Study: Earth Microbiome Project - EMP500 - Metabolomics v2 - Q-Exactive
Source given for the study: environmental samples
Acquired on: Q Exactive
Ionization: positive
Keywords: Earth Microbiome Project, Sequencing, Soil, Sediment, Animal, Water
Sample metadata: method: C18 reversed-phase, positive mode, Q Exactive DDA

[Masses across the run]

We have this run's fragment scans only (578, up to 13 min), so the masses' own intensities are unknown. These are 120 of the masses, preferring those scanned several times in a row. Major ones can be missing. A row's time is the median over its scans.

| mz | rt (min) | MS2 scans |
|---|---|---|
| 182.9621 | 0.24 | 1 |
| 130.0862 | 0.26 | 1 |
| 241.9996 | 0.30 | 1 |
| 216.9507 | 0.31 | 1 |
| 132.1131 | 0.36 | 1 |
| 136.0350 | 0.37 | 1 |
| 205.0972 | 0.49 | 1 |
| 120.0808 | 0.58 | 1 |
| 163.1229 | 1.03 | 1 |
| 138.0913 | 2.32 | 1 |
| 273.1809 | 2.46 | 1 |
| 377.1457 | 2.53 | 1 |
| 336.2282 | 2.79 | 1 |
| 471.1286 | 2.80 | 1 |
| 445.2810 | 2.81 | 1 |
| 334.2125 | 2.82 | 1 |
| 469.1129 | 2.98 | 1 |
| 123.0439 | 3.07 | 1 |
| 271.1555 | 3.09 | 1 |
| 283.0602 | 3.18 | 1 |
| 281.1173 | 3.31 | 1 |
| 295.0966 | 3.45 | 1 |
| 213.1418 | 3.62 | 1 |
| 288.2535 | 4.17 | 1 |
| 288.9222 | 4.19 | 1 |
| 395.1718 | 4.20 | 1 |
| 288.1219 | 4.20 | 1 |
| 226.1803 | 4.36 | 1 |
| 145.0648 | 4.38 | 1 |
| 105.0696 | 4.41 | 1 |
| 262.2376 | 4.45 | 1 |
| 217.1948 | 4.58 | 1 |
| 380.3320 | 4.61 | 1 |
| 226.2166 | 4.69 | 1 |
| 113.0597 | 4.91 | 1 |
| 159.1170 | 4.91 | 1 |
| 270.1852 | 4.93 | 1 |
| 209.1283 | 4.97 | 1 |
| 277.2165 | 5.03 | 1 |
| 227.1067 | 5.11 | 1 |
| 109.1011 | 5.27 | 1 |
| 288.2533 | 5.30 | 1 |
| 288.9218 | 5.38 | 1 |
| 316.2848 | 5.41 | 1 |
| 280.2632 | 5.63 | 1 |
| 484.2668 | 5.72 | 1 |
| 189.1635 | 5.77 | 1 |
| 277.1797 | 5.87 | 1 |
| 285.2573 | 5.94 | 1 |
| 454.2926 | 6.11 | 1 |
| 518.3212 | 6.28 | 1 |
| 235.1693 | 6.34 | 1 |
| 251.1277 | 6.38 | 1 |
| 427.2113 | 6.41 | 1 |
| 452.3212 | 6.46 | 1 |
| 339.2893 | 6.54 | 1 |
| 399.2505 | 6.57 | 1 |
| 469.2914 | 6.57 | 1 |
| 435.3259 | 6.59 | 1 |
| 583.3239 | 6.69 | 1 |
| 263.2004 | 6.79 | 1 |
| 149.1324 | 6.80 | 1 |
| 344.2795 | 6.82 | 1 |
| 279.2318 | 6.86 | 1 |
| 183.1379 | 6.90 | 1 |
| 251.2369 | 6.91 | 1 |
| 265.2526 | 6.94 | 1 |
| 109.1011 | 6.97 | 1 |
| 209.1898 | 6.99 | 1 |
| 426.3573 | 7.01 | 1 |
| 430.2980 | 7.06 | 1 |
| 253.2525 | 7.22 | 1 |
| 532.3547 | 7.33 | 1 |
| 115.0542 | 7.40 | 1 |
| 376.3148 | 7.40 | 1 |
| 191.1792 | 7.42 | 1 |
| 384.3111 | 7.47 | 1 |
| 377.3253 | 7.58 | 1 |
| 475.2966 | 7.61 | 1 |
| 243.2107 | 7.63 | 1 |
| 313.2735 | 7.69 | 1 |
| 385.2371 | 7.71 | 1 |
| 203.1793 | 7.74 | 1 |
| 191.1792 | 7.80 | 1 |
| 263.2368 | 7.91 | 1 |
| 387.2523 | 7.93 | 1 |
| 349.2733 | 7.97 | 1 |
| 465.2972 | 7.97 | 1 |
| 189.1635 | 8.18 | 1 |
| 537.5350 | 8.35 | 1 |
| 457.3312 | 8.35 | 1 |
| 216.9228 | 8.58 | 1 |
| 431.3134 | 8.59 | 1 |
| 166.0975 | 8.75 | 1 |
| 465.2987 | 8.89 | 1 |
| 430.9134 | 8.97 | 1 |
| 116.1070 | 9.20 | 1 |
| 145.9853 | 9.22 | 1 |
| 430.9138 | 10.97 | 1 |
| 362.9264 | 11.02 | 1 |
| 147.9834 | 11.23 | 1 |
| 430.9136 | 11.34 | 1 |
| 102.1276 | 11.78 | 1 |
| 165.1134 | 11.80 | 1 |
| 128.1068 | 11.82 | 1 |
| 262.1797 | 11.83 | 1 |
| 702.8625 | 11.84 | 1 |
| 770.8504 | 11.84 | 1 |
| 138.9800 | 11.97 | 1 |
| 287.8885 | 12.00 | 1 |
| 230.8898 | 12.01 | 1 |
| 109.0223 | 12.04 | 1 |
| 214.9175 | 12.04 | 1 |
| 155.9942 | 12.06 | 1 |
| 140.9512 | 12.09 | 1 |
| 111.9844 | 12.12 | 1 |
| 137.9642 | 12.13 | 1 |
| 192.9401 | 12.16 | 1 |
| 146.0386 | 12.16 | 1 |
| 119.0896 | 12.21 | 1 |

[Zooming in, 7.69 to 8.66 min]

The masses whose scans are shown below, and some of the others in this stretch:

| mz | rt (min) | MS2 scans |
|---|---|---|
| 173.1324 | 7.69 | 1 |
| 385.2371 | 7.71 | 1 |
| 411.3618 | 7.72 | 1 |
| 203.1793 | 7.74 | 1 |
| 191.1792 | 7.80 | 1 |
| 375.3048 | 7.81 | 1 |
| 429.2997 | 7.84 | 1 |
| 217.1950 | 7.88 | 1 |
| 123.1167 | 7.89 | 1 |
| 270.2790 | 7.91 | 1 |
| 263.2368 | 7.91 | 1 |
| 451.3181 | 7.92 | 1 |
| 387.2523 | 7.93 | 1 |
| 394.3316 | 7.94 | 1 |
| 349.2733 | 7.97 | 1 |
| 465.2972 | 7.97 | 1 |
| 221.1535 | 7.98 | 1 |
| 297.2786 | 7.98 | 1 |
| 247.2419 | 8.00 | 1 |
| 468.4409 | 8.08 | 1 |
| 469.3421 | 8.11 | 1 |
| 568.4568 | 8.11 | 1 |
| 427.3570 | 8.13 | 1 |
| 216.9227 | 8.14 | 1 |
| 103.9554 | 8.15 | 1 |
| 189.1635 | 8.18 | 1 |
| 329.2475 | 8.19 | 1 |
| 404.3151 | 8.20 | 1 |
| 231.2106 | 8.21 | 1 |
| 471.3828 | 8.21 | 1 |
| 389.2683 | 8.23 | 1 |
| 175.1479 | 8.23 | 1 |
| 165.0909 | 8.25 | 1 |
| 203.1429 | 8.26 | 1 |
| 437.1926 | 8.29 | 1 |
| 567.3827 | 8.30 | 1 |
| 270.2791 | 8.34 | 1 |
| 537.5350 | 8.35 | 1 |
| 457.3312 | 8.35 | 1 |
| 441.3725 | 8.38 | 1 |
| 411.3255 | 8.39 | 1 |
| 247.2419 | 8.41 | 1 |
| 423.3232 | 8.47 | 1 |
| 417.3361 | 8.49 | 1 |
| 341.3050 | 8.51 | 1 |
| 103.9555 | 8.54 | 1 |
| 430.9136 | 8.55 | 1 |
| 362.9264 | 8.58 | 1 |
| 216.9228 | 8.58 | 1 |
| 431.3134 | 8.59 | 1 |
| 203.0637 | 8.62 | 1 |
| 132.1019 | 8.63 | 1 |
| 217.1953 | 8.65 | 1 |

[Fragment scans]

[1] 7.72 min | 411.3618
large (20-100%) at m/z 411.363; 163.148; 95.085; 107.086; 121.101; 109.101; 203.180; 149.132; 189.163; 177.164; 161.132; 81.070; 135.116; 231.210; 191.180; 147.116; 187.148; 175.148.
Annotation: Ion formula C29H47O+; adduct and structure open. (p = 1.00). Class: Prenol lipids.
Peaks: 411.363: precursor; 231.210: C17H27+; 203.180: C15H23+; 191.180: C14H23+; 189.163: C14H21+; 187.148: C14H19+; 177.164: C13H21+; 175.148: C13H19+; 163.148: C12H19+; 161.132: C12H17+; 149.132: C11H17+; 147.116: C11H15+; 135.116: C10H15+; 121.101: C9H13+; 109.101: C8H13+; 107.086: C8H11+; 95.085: C7H11+; 81.070: C6H9+

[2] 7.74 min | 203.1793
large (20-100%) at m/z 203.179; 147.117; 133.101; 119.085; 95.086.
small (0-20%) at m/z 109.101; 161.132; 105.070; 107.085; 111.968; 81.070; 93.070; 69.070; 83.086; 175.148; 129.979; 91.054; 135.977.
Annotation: Ion formula C15H23+; adduct and structure open. (p = 1.00).
Peaks: 203.179: precursor; 175.148: C13H19+; 161.132: C12H17+; 147.117: C11H15+; 133.101: C10H13+; 119.085: C9H11+; 109.101: C8H13+; 107.085: C8H11+; 105.070: C8H9+; 95.086: C7H11+; 93.070: C7H9+; 91.054: C7H7+; 83.086: C6H11+; 81.070: C6H9+; 69.070: C5H9+

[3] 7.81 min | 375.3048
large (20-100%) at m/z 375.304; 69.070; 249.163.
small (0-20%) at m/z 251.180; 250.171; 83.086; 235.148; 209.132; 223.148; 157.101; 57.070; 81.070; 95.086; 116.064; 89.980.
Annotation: Ion formula C28H39+; adduct and structure open. (p = 1.00).
Peaks: 375.304: precursor; 251.180: C19H23+; 250.171: C19H22+•; 249.163: C19H21+; 235.148: C18H19+; 223.148: C17H19+; 209.132: C16H17+; 157.101: C12H13+; 95.086: C7H11+; 83.086: C6H11+; 81.070: C6H9+; 69.070: C5H9+; 57.070: C4H9+

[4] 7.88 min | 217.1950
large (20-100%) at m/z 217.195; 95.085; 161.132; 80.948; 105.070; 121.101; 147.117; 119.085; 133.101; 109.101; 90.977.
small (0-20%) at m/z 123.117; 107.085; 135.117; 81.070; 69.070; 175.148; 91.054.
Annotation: Ion formula C16H25+; adduct and structure open. (p = 1.00).
Peaks: 217.195: precursor; 175.148: C13H19+; 161.132: C12H17+; 147.117: C11H15+; 135.117: C10H15+; 133.101: C10H13+; 123.117: C9H15+; 121.101: C9H13+; 119.085: C9H11+; 109.101: C8H13+; 107.085: C8H11+; 105.070: C8H9+; 95.085: C7H11+; 91.054: C7H7+; 81.070: C6H9+; 69.070: C5H9+

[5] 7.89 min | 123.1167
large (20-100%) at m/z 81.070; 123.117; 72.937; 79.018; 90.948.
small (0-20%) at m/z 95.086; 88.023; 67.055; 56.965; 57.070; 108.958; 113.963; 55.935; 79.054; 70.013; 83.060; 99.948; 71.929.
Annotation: Ion formula C9H15+; adduct and structure open. This ion alone may not settle the call.

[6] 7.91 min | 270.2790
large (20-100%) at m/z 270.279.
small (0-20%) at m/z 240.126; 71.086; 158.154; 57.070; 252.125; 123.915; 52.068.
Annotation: Ion C17H36NO+, likely [M+H]+ of C17H35NO; structure open. (p = 0.87).
Candidates for C17H35NO [M+H]+, with the chance of each: N-octylnonanamide, CCCCCCCCNC(=O)CCCCCCCC, p=0.07; N,N-bis(2-ethylhexyl)formamide, CCCCC(CC)CN(C=O)CC(CC)CCCC, p=0.06; something else, p=0.87
Peaks: 270.279: precursor; 158.154: C9H20NO+; 71.086: C5H11+; 57.070: C4H9+

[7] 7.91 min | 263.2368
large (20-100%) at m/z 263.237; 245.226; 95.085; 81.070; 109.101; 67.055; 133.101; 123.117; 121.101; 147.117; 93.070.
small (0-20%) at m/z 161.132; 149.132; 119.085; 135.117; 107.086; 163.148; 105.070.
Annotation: Ion formula C18H31O+; adduct and structure open. (p = 1.00). Class: Fatty Acyls.
Peaks: 263.237: precursor; 245.226: C18H29+; 163.148: C12H19+; 161.132: C12H17+; 149.132: C11H17+; 147.117: C11H15+; 135.117: C10H15+; 133.101: C10H13+; 123.117: C9H15+; 121.101: C9H13+; 119.085: C9H11+; 109.101: C8H13+; 107.086: C8H11+; 105.070: C8H9+; 95.085: C7H11+; 93.070: C7H9+; 81.070: C6H9+; 67.055: C5H7+

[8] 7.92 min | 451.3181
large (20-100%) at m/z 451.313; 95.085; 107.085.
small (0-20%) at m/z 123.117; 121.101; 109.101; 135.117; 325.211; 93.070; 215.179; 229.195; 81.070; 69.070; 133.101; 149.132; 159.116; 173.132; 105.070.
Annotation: Fragments with one fitting formula: 159.116 C12H15+, 149.132 C11H17+, 135.117 C10H15+, 133.101 C10H13+, 123.117 C9H15+, 121.101 C9H13+, 109.101 C8H13+, 107.085 C8H11+, 105.070 C8H9+, 95.085 C7H11+, 93.070 C7H9+, 81.070 C6H9+, 69.070 C5H9+. Candidate ion formulas, none certain: C23H48O6P+ 0.48.

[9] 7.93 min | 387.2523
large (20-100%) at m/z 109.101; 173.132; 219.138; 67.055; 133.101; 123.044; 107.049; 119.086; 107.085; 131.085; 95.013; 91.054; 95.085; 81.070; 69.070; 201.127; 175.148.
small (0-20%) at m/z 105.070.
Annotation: Ion formula C24H35O4+; adduct and structure open. This scan alone may not settle the call. (p = 0.91).
Peaks: 219.138: C14H19O2+; 201.127: C14H17O+; 175.148: C13H19+; 173.132: C13H17+; 133.101: C10H13+; 131.085: C10H11+; 123.044: C7H7O2+; 119.086: C9H11+; 109.101: C8H13+; 107.085: C8H11+; 107.049: C7H7O+; 105.070: C8H9+; 95.085: C7H11+; 95.013: C5H3O2+; 91.054: C7H7+; 81.070: C6H9+; 69.070: C5H9+; 67.055: C5H7+

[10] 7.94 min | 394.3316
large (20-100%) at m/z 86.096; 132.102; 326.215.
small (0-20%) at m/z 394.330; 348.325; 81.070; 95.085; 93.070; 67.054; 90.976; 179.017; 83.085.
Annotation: [M+H]+ of FA 18:2 amide of leucine, C24H43NO3; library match, given at the level the spectrum supports. (N-acyl amide).
Peaks: 394.330: precursor; 132.102: C6H14NO2+; 95.085: C7H11+; 86.096: C5H12N+; 83.085: C6H11+; 81.070: C6H9+; 67.054: C5H7+

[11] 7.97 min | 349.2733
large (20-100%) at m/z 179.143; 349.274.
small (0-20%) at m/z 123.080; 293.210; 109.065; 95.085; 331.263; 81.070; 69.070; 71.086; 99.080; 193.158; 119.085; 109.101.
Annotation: Ion formula C22H37O3+; adduct and structure open. (p = 1.00). Class: Fatty Acyls.
Peaks: 349.274: precursor; 331.263: C22H35O2+; 293.210: C18H29O3+; 179.143: C12H19O+; 123.080: C8H11O+; 109.065: C7H9O+; 95.085: C7H11+

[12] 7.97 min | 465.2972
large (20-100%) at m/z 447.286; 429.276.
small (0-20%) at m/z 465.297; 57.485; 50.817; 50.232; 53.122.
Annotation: Ion formula probably C28H42NaO4+. This ion alone may not settle the call. (p = 0.86).
Peaks: 465.297: precursor; 447.286: C28H40NaO3+

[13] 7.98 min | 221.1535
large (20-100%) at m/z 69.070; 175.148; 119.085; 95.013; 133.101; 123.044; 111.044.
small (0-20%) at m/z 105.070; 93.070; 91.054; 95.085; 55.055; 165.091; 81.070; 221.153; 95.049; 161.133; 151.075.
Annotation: Ion formula C14H21O2+; adduct and structure open. (p = 0.99).
Peaks: 221.153: precursor; 175.148: C13H19+; 165.091: C10H13O2+; 161.133: C12H17+; 151.075: C9H11O2+; 133.101: C10H13+; 123.044: C7H7O2+; 119.085: C9H11+; 111.044: C6H7O2+; 105.070: C8H9+; 95.085: C7H11+; 95.049: C6H7O+; 95.013: C5H3O2+; 93.070: C7H9+; 91.054: C7H7+; 81.070: C6H9+; 69.070: C5H9+; 55.055: C4H7+

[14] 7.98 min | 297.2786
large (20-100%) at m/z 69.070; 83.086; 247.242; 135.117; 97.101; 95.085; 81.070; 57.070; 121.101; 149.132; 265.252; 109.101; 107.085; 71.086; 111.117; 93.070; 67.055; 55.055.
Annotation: A weak lead: FA 18:1 methyl ester, C19H36O2, [M+H]+. (p = 0.65).
Peaks: 265.252: C18H33O+; 247.242: C18H31+; 149.132: C11H17+; 135.117: C10H15+; 121.101: C9H13+; 111.117: C8H15+; 109.101: C8H13+; 107.085: C8H11+; 97.101: C7H13+; 95.085: C7H11+; 93.070: C7H9+; 83.086: C6H11+; 81.070: C6H9+; 71.086: C5H11+; 69.070: C5H9+; 67.055: C5H7+; 57.070: C4H9+; 55.055: C4H7+

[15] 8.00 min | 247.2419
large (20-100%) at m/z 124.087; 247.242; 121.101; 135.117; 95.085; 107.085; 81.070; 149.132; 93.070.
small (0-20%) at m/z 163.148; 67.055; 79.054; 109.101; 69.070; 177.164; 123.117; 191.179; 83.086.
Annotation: Ion formula C18H31+; adduct and structure open. (p = 1.00).
Candidates, with the chance of each: octadeca-7,9,12-trien-6-ol, CCCCCC=CCC=CC=CC(O)CCCCC as [M+H-H2O]+, p=0.16; octadeca-9,12,15-trien-8-ol, CCC=CCC=CCC=CC(O)CCCCCCC as [M+H-H2O]+, p=0.08; octadeca-3,6,9,12-tetraene, CCC=CCC=CCC=CCC=CCCCCC as [M+H]+, p=0.06; something else, p=0.70
Peaks: 247.242: precursor; 191.179: C14H23+; 177.164: C13H21+; 163.148: C12H19+; 149.132: C11H17+; 135.117: C10H15+; 123.117: C9H15+; 121.101: C9H13+; 109.101: C8H13+; 107.085: C8H11+; 95.085: C7H11+; 93.070: C7H9+; 83.086: C6H11+; 81.070: C6H9+; 79.054: C6H7+; 69.070: C5H9+; 67.055: C5H7+

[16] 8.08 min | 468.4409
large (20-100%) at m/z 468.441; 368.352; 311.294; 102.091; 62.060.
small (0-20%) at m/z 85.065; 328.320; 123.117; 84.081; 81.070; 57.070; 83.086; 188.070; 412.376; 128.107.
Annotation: [M+H]+ of C29H57NO3; probably CCCCCCCCCCCCCCCCCC(=O)OCCN1C(C)(C)CC(O)CC1(C)C or a near isomer. (p = 0.72). Class: Fatty Acyls.
Peaks: 468.441: precursor; 368.352: C23H46NO2+; 328.320: C20H42NO2+; 311.294: C20H39O2+; 123.117: C9H15+; 102.091: C5H12NO+; 85.065: C5H9O+; 84.081: C5H10N+; 83.086: C6H11+; 81.070: C6H9+; 62.060: C2H8NO+; 57.070: C4H9+

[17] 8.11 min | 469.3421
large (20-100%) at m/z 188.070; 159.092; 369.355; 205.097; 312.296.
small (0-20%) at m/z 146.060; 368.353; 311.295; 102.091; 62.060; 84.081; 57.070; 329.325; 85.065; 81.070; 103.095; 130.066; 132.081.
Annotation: Ion C29H45N2O3+, likely [M+H]+ of C29H44N2O3; structure open. (p = 0.90). Class: Carboxylic acids and derivatives.
Peaks: 311.295: C20H39O2+; 205.097: C11H13N2O2+; 188.070: C11H10NO2+; 159.092: C10H11N2+; 146.060: C9H8NO+; 130.066: C9H8N+; 102.091: C5H12NO+; 85.065: C5H9O+; 84.081: C5H10N+; 81.070: C6H9+; 62.060: C2H8NO+; 57.070: C4H9+

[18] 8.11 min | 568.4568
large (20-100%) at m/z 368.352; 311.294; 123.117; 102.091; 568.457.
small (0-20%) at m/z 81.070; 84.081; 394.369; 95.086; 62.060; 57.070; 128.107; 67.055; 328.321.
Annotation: Ion formula C33H62NO6+; adduct and structure open. (p = 0.99). Class: Fatty Acyls.
Peaks: 568.457: precursor; 394.369: C25H48NO2+; 368.352: C23H46NO2+; 311.294: C20H39O2+; 123.117: C9H15+; 102.091: C5H12NO+; 95.086: C7H11+; 84.081: C5H10N+; 81.070: C6H9+; 62.060: C2H8NO+

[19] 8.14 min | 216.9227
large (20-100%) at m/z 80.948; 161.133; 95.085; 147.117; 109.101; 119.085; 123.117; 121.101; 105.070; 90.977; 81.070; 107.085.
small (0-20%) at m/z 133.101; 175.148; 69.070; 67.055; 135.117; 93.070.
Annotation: Probably not a sample metabolite as such: salt cluster ion, C2H2O4ClNa4+. This scan alone may not settle the call. (p = 0.95)

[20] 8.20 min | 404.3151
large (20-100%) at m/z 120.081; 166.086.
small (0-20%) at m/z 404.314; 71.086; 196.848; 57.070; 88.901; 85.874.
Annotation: [M+H]+ of C25H41NO3; probably Phe-C16:0, CCCCCCCCCCCCCCCC(=O)NC(Cc1ccccc1)C(=O)O or a near isomer. (p = 0.83). Class: Carboxylic acids and derivatives.
Peaks: 404.314: precursor; 166.086: C9H12NO2+; 120.081: C8H10N+

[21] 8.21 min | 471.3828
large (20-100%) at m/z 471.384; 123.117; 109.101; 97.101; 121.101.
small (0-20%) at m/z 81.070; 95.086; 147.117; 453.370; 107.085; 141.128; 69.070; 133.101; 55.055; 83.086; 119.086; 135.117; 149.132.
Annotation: Ion C31H51O3+, likely [M+H]+ of C31H50O3; structure open. (p = 0.89).
Peaks: 471.384: precursor; 149.132: C11H17+; 147.117: C11H15+; 141.128: C9H17O+; 135.117: C10H15+; 133.101: C10H13+; 123.117: C9H15+; 121.101: C9H13+; 119.086: C9H11+; 109.101: C8H13+; 107.085: C8H11+; 97.101: C7H13+; 95.086: C7H11+; 83.086: C6H11+; 81.070: C6H9+; 69.070: C5H9+; 55.055: C4H7+

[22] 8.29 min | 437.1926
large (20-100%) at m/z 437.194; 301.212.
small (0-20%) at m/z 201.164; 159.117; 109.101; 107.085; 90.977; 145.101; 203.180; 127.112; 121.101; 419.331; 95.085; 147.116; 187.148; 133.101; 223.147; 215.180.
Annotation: Ion formula probably C24H30NaO6+. This ion alone may not settle the call. (p = 0.81).
Peaks: 437.194: precursor; 215.180: C16H23+; 203.180: C15H23+; 201.164: C15H21+; 187.148: C14H19+; 159.117: C12H15+; 147.116: C11H15+; 145.101: C11H13+; 133.101: C10H13+; 127.112: C8H15O+; 121.101: C9H13+; 109.101: C8H13+; 107.085: C8H11+; 95.085: C7H11+

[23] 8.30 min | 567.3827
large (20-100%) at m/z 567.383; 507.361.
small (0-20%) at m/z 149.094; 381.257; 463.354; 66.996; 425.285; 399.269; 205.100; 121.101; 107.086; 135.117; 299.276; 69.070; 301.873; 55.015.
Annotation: Precursor loses C2H4O2 to 507.361. Fragments with one fitting formula: 135.117 C10H15+, 121.101 C9H13+, 107.086 C8H11+, 69.070 C5H9+.

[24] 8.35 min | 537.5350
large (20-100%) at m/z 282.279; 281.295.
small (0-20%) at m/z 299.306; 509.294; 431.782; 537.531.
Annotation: [M+H]+ of C34H68N2O2; probably N-[2-(hexadecanoylamino)ethyl]hexadecanamide, CCCCCCCCCCCCCCCC(=O)NCCNC(=O)CCCCCCCCCCCCCCC or a near isomer. (p = 0.73). Class: Fatty Acyls.
Peaks: 537.531: precursor; 299.306: C18H39N2O+; 282.279: C18H36NO+; 281.295: C18H37N2+

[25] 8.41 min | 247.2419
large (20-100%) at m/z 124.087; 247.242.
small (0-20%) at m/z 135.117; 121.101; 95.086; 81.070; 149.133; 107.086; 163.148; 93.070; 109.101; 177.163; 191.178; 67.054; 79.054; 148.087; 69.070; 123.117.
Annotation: Ion formula C18H31+; adduct and structure open.

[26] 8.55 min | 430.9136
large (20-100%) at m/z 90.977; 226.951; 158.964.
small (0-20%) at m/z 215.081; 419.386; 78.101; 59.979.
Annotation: Likely salt cluster ion. (p = 0.84)

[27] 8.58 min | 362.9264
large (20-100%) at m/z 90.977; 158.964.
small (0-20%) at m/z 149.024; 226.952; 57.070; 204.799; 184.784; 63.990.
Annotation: Likely salt cluster ion. (p = 0.94)

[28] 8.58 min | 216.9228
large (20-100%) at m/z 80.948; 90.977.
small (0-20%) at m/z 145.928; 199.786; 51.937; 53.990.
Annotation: Likely inorganic or metal-containing ion. (p = 0.65)

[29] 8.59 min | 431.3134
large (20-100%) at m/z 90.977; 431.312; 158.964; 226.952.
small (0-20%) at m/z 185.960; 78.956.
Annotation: Ion formula C25H44NaO4+; adduct and structure open. This ion alone may not settle the call. Some main peaks are unassigned, so the spectrum may be mixed.

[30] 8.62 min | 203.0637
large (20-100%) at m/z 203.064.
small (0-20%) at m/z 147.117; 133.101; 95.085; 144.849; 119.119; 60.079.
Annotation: Ion formula probably C11H11N2S+.

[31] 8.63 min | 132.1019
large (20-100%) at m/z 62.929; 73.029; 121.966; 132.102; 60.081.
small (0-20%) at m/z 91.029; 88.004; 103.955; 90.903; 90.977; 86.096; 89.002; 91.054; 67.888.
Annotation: Ion C6H14NO2+, likely [M]+ of C6H14NO2; structure open.

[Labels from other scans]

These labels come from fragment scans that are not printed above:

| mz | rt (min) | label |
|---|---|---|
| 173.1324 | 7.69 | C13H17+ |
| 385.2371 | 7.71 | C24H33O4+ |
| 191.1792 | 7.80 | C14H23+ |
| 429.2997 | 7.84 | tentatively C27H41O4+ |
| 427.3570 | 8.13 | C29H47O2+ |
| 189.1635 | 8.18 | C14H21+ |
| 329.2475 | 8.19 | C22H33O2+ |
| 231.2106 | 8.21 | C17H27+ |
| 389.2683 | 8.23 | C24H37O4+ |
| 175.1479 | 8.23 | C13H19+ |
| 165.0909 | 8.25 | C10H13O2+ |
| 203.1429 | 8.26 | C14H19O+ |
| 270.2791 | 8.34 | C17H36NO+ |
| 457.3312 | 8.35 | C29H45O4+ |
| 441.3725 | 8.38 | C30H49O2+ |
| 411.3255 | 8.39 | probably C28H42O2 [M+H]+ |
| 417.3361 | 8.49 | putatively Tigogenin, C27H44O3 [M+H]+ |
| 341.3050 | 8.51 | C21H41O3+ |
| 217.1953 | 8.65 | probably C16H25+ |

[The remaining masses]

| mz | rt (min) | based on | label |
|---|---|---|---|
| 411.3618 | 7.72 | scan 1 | C29H47O+ |
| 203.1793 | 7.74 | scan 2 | C15H23+ |
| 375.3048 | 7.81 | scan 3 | C28H39+ |
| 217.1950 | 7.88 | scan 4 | C16H25+ |
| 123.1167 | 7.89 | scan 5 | probably C9H15+ |
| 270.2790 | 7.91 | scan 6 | probably C17H35NO [M+H]+ |
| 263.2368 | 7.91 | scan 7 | C18H31O+ |
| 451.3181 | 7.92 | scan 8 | unknown |
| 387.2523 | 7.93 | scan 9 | probably C24H35O4+ |
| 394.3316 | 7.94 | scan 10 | putatively FA 18:2 amide of leucine, C24H43NO3 [M+H]+ |
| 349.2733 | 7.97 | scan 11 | C22H37O3+ |
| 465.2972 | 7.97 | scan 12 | tentatively C28H42NaO4+ |
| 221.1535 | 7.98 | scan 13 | C14H21O2+ |
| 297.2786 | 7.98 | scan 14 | tentatively FA 18:1 methyl ester, C19H36O2 [M+H]+ |
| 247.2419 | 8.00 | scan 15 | C18H31+ |
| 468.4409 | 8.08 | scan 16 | likely CCCCCCCCCCCCCCCCCC(=O)OCCN1C(C)(C)CC(O)CC1(C)C or an isomer, C29H57NO3 [M+H]+, usually a lab contaminant |
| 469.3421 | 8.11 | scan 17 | probably C29H44N2O3 [M+H]+ |
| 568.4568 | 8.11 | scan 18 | C33H62NO6+ |
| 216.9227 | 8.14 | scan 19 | probably a salt cluster ion |
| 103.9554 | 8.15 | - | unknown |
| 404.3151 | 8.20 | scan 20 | likely Phe-C16:0 or an isomer, C25H41NO3 [M+H]+ |
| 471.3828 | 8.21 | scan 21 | probably C31H50O3 [M+H]+ |
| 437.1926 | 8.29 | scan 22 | tentatively C24H30NaO6+ |
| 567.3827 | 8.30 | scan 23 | unknown |
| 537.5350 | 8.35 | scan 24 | likely N-[2-(hexadecanoylamino)ethyl]hexadecanamide or an isomer, C34H68N2O2 [M+H]+, usually a lab contaminant |
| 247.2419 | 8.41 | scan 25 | probably C18H31+ |
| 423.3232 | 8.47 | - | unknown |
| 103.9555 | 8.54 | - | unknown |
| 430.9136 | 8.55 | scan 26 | probably a salt cluster ion |
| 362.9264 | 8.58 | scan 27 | probably a salt cluster ion |
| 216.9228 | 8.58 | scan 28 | probably an inorganic or metal-containing ion |
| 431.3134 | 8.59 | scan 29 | probably C25H44NaO4+ (the spectrum may be mixed) |
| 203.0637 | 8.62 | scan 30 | tentatively C11H11N2S+ |
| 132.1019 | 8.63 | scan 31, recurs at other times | probably C6H14NO2 [M]+ (perhaps background, or a peak's tail) |